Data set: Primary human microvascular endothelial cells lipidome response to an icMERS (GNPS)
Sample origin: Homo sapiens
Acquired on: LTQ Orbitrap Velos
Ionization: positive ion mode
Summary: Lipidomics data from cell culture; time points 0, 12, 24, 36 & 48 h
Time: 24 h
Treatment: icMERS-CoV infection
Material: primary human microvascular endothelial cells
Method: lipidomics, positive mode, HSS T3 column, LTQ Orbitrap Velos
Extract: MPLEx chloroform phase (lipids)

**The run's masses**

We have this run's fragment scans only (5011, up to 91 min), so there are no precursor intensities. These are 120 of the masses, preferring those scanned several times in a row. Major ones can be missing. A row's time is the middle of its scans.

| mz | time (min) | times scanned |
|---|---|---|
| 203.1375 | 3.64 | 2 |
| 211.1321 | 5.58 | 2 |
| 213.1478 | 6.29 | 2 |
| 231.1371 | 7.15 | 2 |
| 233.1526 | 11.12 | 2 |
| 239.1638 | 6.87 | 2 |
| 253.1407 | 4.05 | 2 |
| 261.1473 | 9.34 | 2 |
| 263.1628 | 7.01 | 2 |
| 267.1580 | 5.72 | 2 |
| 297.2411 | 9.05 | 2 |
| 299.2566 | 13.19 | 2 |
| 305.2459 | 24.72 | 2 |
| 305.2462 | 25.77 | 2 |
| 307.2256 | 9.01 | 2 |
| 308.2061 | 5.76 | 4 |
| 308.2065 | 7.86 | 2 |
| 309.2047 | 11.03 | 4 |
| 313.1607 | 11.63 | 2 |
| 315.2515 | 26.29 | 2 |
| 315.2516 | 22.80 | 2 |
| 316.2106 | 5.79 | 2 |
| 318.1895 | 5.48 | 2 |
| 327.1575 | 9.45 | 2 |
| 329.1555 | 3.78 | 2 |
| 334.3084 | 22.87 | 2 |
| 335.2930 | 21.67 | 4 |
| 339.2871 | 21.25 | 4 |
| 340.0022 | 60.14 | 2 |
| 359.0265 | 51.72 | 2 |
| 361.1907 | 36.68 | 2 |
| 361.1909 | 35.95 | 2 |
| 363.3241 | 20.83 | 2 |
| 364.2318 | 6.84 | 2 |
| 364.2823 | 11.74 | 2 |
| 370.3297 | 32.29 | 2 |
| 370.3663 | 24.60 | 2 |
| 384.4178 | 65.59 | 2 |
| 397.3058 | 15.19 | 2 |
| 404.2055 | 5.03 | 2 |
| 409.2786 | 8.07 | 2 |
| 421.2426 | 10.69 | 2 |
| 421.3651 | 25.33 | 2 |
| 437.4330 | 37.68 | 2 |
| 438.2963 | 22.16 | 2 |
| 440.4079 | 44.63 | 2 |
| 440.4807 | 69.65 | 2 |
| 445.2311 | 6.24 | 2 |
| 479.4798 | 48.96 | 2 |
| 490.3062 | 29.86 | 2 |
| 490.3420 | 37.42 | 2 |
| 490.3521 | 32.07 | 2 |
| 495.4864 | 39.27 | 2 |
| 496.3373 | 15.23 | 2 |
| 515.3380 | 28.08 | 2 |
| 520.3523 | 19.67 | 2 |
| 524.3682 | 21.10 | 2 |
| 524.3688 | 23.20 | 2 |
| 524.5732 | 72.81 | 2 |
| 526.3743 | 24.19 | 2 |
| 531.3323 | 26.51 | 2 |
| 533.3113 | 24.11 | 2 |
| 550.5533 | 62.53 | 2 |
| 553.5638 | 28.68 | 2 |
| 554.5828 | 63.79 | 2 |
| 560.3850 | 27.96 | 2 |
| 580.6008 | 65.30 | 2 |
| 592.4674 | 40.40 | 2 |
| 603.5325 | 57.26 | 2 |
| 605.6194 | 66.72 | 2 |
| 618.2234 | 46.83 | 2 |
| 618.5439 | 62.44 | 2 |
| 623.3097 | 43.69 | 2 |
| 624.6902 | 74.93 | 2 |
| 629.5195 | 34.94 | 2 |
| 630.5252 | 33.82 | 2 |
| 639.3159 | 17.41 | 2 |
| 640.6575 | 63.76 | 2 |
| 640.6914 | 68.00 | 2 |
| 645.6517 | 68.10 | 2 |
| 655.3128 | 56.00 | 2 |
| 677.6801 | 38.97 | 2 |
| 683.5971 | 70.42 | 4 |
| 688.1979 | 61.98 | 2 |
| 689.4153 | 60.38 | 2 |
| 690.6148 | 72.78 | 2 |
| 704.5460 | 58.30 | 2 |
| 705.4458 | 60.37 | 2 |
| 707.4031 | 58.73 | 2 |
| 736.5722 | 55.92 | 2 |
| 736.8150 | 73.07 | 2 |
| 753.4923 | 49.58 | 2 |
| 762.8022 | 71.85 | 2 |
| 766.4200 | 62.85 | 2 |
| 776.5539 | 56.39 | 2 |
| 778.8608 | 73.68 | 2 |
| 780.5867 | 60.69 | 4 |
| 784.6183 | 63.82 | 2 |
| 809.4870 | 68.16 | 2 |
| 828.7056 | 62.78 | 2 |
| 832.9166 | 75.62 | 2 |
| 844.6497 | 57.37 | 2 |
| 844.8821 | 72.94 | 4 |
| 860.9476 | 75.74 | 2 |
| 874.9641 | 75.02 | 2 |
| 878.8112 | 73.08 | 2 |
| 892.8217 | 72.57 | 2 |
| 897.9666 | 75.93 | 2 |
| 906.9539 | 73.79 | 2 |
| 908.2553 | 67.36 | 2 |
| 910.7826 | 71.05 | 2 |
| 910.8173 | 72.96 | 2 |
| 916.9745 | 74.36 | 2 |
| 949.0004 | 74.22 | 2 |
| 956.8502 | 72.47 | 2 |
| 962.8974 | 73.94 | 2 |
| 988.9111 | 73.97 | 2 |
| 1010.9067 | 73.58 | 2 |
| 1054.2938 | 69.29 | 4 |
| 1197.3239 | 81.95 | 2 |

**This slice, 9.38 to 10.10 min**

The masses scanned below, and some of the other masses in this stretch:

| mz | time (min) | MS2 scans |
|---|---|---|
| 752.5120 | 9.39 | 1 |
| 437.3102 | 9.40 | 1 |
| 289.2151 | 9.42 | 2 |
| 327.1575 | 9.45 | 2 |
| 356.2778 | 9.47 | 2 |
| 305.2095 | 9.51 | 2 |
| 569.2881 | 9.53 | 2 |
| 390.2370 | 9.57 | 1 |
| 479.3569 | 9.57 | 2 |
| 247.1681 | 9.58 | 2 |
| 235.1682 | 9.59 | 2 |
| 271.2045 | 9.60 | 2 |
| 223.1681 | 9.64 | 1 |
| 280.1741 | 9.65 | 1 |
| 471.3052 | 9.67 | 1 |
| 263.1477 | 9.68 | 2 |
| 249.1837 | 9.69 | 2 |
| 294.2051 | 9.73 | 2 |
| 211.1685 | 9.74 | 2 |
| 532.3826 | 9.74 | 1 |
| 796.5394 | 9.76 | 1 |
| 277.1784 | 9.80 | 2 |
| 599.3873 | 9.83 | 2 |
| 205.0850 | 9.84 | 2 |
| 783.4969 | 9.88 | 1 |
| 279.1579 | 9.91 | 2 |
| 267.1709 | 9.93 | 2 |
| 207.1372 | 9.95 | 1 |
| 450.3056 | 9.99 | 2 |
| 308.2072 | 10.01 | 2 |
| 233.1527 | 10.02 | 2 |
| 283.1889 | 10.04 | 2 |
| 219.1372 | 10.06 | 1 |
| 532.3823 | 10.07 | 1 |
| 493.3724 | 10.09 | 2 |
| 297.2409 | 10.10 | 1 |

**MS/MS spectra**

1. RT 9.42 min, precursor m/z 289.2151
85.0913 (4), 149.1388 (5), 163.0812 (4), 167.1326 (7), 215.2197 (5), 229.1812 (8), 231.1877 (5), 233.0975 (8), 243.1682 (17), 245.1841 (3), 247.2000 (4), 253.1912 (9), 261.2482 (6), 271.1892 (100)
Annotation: Composition C19H29O2+; not identified further. A better scan would help confirm this. Some main peaks are unassigned, so the spectrum may be mixed.

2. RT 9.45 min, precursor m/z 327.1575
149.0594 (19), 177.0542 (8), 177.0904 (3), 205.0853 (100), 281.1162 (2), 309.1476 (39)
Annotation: C20H23O4+; most likely C20H22O4 as [M+H]+. No structure assigned. (p = 1.00). Class: Organooxygen compounds.
Candidates for C20H22O4 [M+H]+, with the chance of each:
- 21% CCOc1ccc(C(=O)CCC(=O)c2ccc(OCC)cc2)cc1 (in silico)
- 79% other
Peak formulas, by exact mass:
- m/z 149.0594 C9H9O2+
- m/z 177.0542 C10H9O3+
- m/z 205.0853 C12H13O3+
- m/z 309.1476 C20H21O3+ (H2O lost)

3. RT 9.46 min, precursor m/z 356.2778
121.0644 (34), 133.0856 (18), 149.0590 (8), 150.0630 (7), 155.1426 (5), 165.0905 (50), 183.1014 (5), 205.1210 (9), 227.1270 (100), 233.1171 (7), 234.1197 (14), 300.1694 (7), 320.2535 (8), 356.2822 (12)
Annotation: Tentatively CC(C)(C)CC(C)(C)c1ccc(OCCOCCOCCO)cc1 or a related isomer (C20H34O4, [M+NH4]+). (p = 0.52).
Candidates for C20H34O4 [M+NH4]+, with the chance of each:
- 37% CC(C)(C)CC(C)(C)c1ccc(OCCOCCOCCO)cc1
- 6% CCCCCC(C)(C)c1ccc(OCCOCCOCCO)cc1
- 57% other
Peak formulas, by exact mass:
- m/z 121.0644 C8H9O+
- m/z 149.0590 C9H9O2+
- m/z 155.1426 C10H19O+
- m/z 165.0905 C10H13O2+
- m/z 183.1014 C10H15O3+
- m/z 227.1270 C12H19O4+
- m/z 356.2822 C20H38NO4+ precursor

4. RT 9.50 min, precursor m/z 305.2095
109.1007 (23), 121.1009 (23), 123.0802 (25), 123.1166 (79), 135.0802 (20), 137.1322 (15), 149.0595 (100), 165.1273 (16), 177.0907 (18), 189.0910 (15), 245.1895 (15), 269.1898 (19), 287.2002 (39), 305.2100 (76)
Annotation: Composition C19H29O3+; not identified further. (p = 0.99).
Peak formulas, by exact mass:
- m/z 109.1007 C8H13+
- m/z 121.1009 C9H13+
- m/z 123.0802 C8H11O+
- m/z 123.1166 C9H15+
- m/z 135.0802 C9H11O+
- m/z 137.1322 C10H17+
- m/z 149.0595 C9H9O2+
- m/z 165.1273 C11H17O+
- m/z 177.0907 C11H13O2+
- m/z 189.0910 C12H13O2+
- m/z 245.1895 C17H25O+ (C2H4O2 lost)
- m/z 269.1898 C19H25O+ (2 H2O lost)
- m/z 287.2002 C19H27O2+ (H2O lost)
- m/z 305.2100 C19H29O3+ precursor

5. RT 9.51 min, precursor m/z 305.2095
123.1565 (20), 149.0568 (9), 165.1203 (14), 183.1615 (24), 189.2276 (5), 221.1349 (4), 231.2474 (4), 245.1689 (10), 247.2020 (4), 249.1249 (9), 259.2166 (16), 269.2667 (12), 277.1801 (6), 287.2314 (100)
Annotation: Composition C19H29O3+; not identified further. A better scan would help confirm this. Some main peaks are unassigned, so the spectrum may be mixed.

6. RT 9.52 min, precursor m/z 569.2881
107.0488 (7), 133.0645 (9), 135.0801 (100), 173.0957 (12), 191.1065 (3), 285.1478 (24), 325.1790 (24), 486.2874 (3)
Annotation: Tentatively CC(C)(c1ccc(O)cc1)c1ccc(OCC(O)COc2ccc(C(C)(C)c3ccc(OCC4CO4)cc3)cc2)cc1 or a related isomer (C36H40O6, [M+H]+). (p = 0.51). Class: Benzene and substituted derivatives.
Peak formulas, by exact mass:
- m/z 107.0488 C7H7O+
- m/z 133.0645 C9H9O+
- m/z 135.0801 C9H11O+
- m/z 173.0957 C12H13O+
- m/z 285.1478 C18H21O3+
- m/z 325.1790 C21H25O3+

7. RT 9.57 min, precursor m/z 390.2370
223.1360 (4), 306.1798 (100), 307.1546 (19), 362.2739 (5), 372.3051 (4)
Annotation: Candidate ion formulas, none certain: C21H32N3O4+ 0.38. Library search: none.

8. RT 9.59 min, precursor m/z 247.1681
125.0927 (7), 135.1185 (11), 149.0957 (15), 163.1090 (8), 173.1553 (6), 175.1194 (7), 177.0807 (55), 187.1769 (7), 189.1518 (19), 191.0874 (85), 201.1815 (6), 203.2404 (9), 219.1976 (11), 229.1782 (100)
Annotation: Composition C16H23O2+; not identified further. A better scan would help confirm this. Some main peaks are unassigned, so the spectrum may be mixed.

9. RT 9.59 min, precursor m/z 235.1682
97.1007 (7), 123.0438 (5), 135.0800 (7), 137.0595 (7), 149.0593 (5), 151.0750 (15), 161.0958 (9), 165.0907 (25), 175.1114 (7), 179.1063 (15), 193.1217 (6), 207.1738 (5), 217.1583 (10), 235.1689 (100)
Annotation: C15H23O2+; most likely C15H22O2 as [M+H]+. No structure assigned. (p = 0.93).
Peak formulas, by exact mass:
- m/z 97.1007 C7H13+
- m/z 123.0438 C7H7O2+
- m/z 135.0800 C9H11O+
- m/z 137.0595 C8H9O2+ (C7H14 lost)
- m/z 149.0593 C9H9O2+ (C6H14 lost)
- m/z 151.0750 C9H11O2+ (C6H12 lost)
- m/z 161.0958 C11H13O+ (C4H10O lost)
- m/z 165.0907 C10H13O2+ (C5H10 lost)
- m/z 175.1114 C12H15O+ (C3H8O lost)
- m/z 179.1063 C11H15O2+ (C4H8 lost)
- m/z 193.1217 C12H17O2+ (C3H6 lost)
- m/z 207.1738 C14H23O+ (CO lost)
- m/z 217.1583 C15H21O+ (H2O lost)
- m/z 235.1689 C15H23O2+ precursor

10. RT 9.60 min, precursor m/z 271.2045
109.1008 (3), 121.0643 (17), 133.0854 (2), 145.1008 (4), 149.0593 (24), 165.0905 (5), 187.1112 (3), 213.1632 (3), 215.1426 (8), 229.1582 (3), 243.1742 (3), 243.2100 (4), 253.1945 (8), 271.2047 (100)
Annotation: Composition C19H27O+; not identified further. (p = 1.00).
Peak formulas, by exact mass:
- m/z 109.1008 C8H13+
- m/z 121.0643 C8H9O+
- m/z 145.1008 C11H13+
- m/z 187.1112 C13H15O+ (C6H12 lost)
- m/z 213.1632 C16H21+ (C3H6O lost)
- m/z 215.1426 C15H19O+ (C4H8 lost)
- m/z 229.1582 C16H21O+ (C3H6 lost)
- m/z 243.1742 C17H23O+ (C2H4 lost)
- m/z 243.2100 C18H27+ (CO lost)
- m/z 253.1945 C19H25+ (H2O lost)
- m/z 271.2047 C19H27O+ precursor

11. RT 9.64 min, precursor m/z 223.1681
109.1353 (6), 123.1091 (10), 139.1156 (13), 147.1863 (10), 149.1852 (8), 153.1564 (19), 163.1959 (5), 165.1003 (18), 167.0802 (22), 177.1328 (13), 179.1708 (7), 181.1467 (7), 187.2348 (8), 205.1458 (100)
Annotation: Ion formula probably C14H23O2+. A better scan would help confirm this.

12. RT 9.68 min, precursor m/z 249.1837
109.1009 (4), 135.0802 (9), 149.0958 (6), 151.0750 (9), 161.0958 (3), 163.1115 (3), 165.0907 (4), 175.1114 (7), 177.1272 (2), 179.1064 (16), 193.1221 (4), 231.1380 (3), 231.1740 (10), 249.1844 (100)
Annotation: Composition C16H25O2+; not identified further. (p = 1.00).
Peak formulas, by exact mass:
- m/z 109.1009 C8H13+
- m/z 135.0802 C9H11O+
- m/z 149.0958 C10H13O+
- m/z 151.0750 C9H11O2+ (C7H14 lost)
- m/z 161.0958 C11H13O+ (C5H12O lost)
- m/z 163.1115 C11H15O+ (C5H10O lost)
- m/z 165.0907 C10H13O2+ (C6H12 lost)
- m/z 175.1114 C12H15O+ (C4H10O lost)
- m/z 177.1272 C12H17O+ (C4H8O lost)
- m/z 179.1064 C11H15O2+ (C5H10 lost)
- m/z 193.1221 C12H17O2+ (C4H8 lost)
- m/z 231.1740 C16H23O+ (H2O lost)
- m/z 249.1844 C16H25O2+ precursor

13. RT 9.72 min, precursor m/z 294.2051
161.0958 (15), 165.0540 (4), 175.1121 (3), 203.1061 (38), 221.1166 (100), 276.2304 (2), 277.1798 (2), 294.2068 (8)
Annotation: Composition C17H28NO3+; not identified further. (p = 1.00). Class: Benzene and substituted derivatives.
Peak formulas, by exact mass:
- m/z 161.0958 C11H13O+
- m/z 165.0540 C9H9O3+
- m/z 221.1166 C13H17O3+ (C4H11N lost)
- m/z 294.2068 C17H28NO3+ precursor

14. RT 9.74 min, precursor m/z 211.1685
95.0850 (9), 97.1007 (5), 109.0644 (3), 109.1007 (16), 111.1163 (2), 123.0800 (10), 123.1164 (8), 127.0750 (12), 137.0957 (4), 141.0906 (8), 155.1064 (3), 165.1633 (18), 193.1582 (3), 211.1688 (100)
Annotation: C13H23O2+; most likely C13H22O2 as [M+H]+. No structure assigned. (p = 0.99).
Candidates for C13H22O2 [M+H]+, with the chance of each:
- 17% 2-heptyl-3,4-dimethyl-2H-furan-5-one, CCCCCCCC1OC(=O)C(C)=C1C
- 4% 5-methyl-3-(5-methylheptyl)furan-2(5H)-one, CCC(C)CCCCC1=CC(C)OC1=O
- 3% 3-nonylideneoxolan-2-one, CCCCCCCCC=C1CCOC1=O
- 76% other
Peak formulas, by exact mass:
- m/z 95.0850 C7H11+
- m/z 97.1007 C7H13+
- m/z 109.0644 C7H9O+
- m/z 109.1007 C8H13+
- m/z 111.1163 C8H15+
- m/z 123.0800 C8H11O+ (C5H12O lost)
- m/z 123.1164 C9H15+ (C4H8O2 lost)
- m/z 127.0750 C7H11O2+ (C6H12 lost)
- m/z 137.0957 C9H13O+ (C4H10O lost)
- m/z 141.0906 C8H13O2+ (C5H10 lost)
- m/z 155.1064 C9H15O2+ (C4H8 lost)
- m/z 165.1633 C12H21+ (CH2O2 lost)
- m/z 193.1582 C13H21O+ (H2O lost)
- m/z 211.1688 C13H23O2+ precursor

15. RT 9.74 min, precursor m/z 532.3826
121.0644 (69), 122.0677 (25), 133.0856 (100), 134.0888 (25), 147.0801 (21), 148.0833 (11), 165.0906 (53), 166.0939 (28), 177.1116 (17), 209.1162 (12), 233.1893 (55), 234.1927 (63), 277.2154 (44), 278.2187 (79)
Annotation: Tentatively CC(C)(C)CC(C)(C)c1ccc(OCCOCCOCCOCCOCCOCCOCCO)cc1 or a related isomer (C28H50O8, [M+NH4]+). (p = 0.52). Class: Benzene and substituted derivatives.
Candidates for C28H50O8 [M+NH4]+, with the chance of each:
- 41% CC(C)(C)CC(C)(C)c1ccc(OCCOCCOCCOCCOCCOCCOCCO)cc1
- 3% CCCCCC(C)(C)c1ccc(OCCOCCOCCOCCOCCOCCOCCO)cc1
- 56% other
Peak formulas, by exact mass:
- m/z 121.0644 C8H9O+
- m/z 147.0801 C10H11O+
- m/z 165.0906 C10H13O2+
- m/z 209.1162 C12H17O3+
- m/z 233.1893 C16H25O+
- m/z 277.2154 C18H29O2+

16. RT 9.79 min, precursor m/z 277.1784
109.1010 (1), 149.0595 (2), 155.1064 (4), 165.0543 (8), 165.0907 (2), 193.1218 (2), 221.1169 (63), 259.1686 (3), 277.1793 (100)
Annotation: Composition C17H25O3+; not identified further. (p = 1.00).
Peak formulas, by exact mass:
- m/z 155.1064 C9H15O2+
- m/z 165.0543 C9H9O3+
- m/z 221.1169 C13H17O3+ (C4H8 lost)
- m/z 259.1686 C17H23O2+ (H2O lost)
- m/z 277.1793 C17H25O3+ precursor

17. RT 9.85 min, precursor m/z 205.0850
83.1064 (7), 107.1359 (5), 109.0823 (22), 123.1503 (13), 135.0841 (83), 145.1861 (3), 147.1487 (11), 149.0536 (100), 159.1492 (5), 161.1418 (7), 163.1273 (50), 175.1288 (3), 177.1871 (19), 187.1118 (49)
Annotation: Composition C12H13O3+; not identified further. A better scan would help confirm this. Some main peaks are unassigned, so the spectrum may be mixed.

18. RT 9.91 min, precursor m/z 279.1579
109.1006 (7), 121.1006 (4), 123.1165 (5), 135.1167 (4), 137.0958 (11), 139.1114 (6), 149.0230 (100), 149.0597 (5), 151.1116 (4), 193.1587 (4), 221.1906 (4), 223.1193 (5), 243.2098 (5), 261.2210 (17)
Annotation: C16H23O4+; most likely C16H22O4 as [M+H]+. No structure assigned. (p = 0.90). Class: Benzene and substituted derivatives.
Candidates for C16H22O4 [M+H]+, with the chance of each:
- 10% Dibutyl phthalate, CCCCOC(=O)c1ccccc1C(=O)OCCCC
- 4% Diisobutyl phthalate, CC(C)COC(=O)c1ccccc1C(=O)OCC(C)C
- 3% Octyl hydrogen phthalate, CCCCCCCCOC(=O)c1ccccc1C(=O)O
- 83% other
Peak formulas, by exact mass:
- m/z 109.1006 C8H13+
- m/z 121.1006 C9H13+
- m/z 123.1165 C9H15+
- m/z 137.0958 C9H13O+
- m/z 139.1114 C9H15O+
- m/z 149.0230 C8H5O3+
- m/z 149.0597 C9H9O2+
- m/z 151.1116 C10H15O+

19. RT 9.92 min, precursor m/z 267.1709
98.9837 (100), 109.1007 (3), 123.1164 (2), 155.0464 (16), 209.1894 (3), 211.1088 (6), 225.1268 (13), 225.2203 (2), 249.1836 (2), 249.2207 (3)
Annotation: Likely Tributyl phosphate, CCCCOP(=O)(OCCCC)OCCCC (C12H27O4P, [M+H]+). (p = 0.89). Class: Organic phosphoric acids and derivatives.
Candidates for C12H27O4P [M+H]+, with the chance of each:
- 89% Tributyl phosphate, CCCCOP(=O)(OCCCC)OCCCC
- 11% other
Peak formulas, by exact mass:
- m/z 98.9837 H4O4P+
- m/z 155.0464 C4H12O4P+
- m/z 211.1088 C8H20O4P+ from *OP(=O)(OCCCC)OCCCC

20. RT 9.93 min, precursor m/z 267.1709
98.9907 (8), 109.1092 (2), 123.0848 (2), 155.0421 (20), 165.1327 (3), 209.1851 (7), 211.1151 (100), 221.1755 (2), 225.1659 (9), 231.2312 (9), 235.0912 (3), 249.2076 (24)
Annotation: Composition C12H28O4P+; not identified further. A better scan would help confirm this. Some main peaks are unassigned, so the spectrum may be mixed.

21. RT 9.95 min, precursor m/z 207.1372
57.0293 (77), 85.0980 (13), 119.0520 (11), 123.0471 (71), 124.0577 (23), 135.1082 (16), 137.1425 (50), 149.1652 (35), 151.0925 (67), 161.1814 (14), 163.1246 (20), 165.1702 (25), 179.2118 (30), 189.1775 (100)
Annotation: Composition C13H19O2+; not identified further. A better scan would help confirm this. Some main peaks are unassigned, so the spectrum may be mixed.

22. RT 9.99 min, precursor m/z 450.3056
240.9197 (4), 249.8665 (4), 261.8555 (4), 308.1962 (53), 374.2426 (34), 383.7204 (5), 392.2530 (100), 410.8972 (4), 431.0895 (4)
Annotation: No formula scored well. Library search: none.

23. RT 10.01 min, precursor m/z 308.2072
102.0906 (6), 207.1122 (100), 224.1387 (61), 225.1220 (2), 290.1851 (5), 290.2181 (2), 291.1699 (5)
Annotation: Small ions: 102.0906 C5H12NO+. No formula scored well. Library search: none.

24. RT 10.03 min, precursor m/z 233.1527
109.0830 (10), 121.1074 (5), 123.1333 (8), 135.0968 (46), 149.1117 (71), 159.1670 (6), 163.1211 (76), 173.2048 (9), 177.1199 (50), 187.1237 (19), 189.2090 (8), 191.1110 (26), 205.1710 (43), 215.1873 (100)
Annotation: Composition C15H21O2+; not identified further. A better scan would help confirm this. Some main peaks are unassigned, so the spectrum may be mixed.

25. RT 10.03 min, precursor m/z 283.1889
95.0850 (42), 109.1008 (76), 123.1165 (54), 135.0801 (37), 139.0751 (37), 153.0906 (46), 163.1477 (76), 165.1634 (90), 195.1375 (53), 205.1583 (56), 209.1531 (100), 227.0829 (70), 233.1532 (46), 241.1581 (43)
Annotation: C16H27O4+; most likely C16H26O4 as [M+H]+. No structure assigned. (p = 0.86).
Peak formulas, by exact mass:
- m/z 95.0850 C7H11+
- m/z 109.1008 C8H13+
- m/z 123.1165 C9H15+
- m/z 135.0801 C9H11O+
- m/z 139.0751 C8H11O2+
- m/z 153.0906 C9H13O2+
- m/z 163.1477 C12H19+
- m/z 165.1634 C12H21+
- m/z 195.1375 C12H19O2+ (C4H8O2 lost)
- m/z 205.1583 C14H21O+ (C2H6O3 lost)
- m/z 209.1531 C13H21O2+ (C3H6O2 lost)
- m/z 233.1532 C15H21O2+

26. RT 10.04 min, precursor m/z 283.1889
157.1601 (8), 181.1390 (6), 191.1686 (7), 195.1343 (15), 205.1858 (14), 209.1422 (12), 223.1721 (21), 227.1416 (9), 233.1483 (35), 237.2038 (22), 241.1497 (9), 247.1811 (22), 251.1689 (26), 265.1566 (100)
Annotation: Ion formula probably C16H27O4+. A better scan would help confirm this. Some main peaks are unassigned, so the spectrum may be mixed.

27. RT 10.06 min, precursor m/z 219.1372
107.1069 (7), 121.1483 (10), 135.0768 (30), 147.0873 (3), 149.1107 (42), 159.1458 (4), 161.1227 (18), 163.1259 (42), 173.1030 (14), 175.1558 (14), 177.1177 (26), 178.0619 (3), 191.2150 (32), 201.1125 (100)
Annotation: Ion formula probably C14H19O2+. A better scan would help confirm this. Some main peaks are unassigned, so the spectrum may be mixed.

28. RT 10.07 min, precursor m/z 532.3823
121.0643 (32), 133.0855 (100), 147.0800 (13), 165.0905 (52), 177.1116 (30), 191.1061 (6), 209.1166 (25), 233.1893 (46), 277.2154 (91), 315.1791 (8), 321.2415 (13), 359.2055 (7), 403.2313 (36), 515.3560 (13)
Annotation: Likely CC(C)(C)CC(C)(C)c1ccc(OCCOCCOCCOCCOCCOCCOCCO)cc1 (C28H50O8, [M+NH4]+). (p = 0.74). Class: Benzene and substituted derivatives.
Candidates for C28H50O8 [M+NH4]+, with the chance of each:
- 74% CC(C)(C)CC(C)(C)c1ccc(OCCOCCOCCOCCOCCOCCOCCO)cc1
- 26% other
Peak formulas, by exact mass:
- m/z 121.0643 C8H9O+
- m/z 147.0800 C10H11O+
- m/z 165.0905 C10H13O2+
- m/z 191.1061 C12H15O2+
- m/z 209.1166 C12H17O3+
- m/z 233.1893 C16H25O+ from *CCOc1ccc(C(C)(C)CC(C)(C)C)cc1
- m/z 277.2154 C18H29O2+ from *CCOCCOc1ccc(C(C)(C)CC(C)(C)C)cc1
- m/z 315.1791 C16H27O6+
- m/z 359.2055 C18H31O7+
- m/z 403.2313 C20H35O8+ from *c1ccc(OCCOCCOCCOCCOCCOCCOCCO)cc1
- m/z 515.3560 C28H51O8+ (NH3 lost)

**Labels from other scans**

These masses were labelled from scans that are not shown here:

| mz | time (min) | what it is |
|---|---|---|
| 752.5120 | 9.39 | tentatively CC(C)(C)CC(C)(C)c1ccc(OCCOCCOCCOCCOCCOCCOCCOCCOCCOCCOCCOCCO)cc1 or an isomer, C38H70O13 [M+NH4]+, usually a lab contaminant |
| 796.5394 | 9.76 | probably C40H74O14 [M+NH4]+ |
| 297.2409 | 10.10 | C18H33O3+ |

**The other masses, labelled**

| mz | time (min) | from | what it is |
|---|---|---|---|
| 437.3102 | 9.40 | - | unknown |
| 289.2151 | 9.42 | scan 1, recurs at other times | probably C19H29O2+ (the spectrum may be mixed) (perhaps background, or a peak's tail) |
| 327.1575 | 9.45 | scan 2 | probably C20H22O4 [M+H]+ |
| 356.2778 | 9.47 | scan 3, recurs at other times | tentatively CC(C)(C)CC(C)(C)c1ccc(OCCOCCOCCO)cc1 or an isomer, C20H34O4 [M+NH4]+, usually a lab contaminant (perhaps background, or a peak's tail) |
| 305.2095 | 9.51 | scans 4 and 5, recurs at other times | C19H29O3+ (perhaps background, or a peak's tail) |
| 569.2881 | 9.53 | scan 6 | tentatively CC(C)(c1ccc(O)cc1)c1ccc(OCC(O)COc2ccc(C(C)(C)c3ccc(OCC4CO4)cc3)cc2)cc1 or an isomer, C36H40O6 [M+H]+, usually a lab contaminant |
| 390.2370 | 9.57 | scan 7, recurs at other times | unknown (perhaps background, or a peak's tail) |
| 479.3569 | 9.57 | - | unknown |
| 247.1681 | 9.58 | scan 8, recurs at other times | probably C16H23O2+ (the spectrum may be mixed) (perhaps background, or a peak's tail) |
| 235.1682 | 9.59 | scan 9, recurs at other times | probably C15H22O2 [M+H]+ (perhaps background, or a peak's tail) |
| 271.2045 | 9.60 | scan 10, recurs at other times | C19H27O+ (perhaps background, or a peak's tail) |
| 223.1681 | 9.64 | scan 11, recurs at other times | tentatively C14H23O2+ (perhaps background, or a peak's tail) |
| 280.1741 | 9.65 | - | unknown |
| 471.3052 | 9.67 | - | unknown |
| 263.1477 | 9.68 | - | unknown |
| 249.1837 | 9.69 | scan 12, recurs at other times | C16H25O2+ (perhaps background, or a peak's tail) |
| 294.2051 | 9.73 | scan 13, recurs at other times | C17H28NO3+ (perhaps background, or a peak's tail) |
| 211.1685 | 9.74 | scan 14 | probably C13H22O2 [M+H]+ |
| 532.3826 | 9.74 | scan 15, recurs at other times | tentatively CC(C)(C)CC(C)(C)c1ccc(OCCOCCOCCOCCOCCOCCOCCO)cc1 or an isomer, C28H50O8 [M+NH4]+, usually a lab contaminant (perhaps background, or a peak's tail) |
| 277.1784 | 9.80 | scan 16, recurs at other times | C17H25O3+ (perhaps background, or a peak's tail) |
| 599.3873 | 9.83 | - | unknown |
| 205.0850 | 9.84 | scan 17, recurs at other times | probably C12H13O3+ (the spectrum may be mixed) (perhaps background, or a peak's tail) |
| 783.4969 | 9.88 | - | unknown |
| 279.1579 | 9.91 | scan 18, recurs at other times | probably C16H22O4 [M+H]+ (perhaps background, or a peak's tail) |
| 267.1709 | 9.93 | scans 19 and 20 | likely Tributyl phosphate, C12H27O4P [M+H]+, usually a lab contaminant |
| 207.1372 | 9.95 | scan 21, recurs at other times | probably C13H19O2+ (the spectrum may be mixed) (perhaps background, or a peak's tail) |
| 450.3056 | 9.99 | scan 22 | unknown |
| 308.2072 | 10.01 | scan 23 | unknown |
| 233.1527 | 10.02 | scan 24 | probably C15H21O2+ (the spectrum may be mixed) |
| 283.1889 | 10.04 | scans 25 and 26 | probably C16H26O4 [M+H]+ |
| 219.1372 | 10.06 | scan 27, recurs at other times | tentatively C14H19O2+ (the spectrum may be mixed) (perhaps background, or a peak's tail) |
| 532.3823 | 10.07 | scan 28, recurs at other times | likely CC(C)(C)CC(C)(C)c1ccc(OCCOCCOCCOCCOCCOCCOCCO)cc1, C28H50O8 [M+NH4]+, usually a lab contaminant (perhaps background, or a peak's tail) |
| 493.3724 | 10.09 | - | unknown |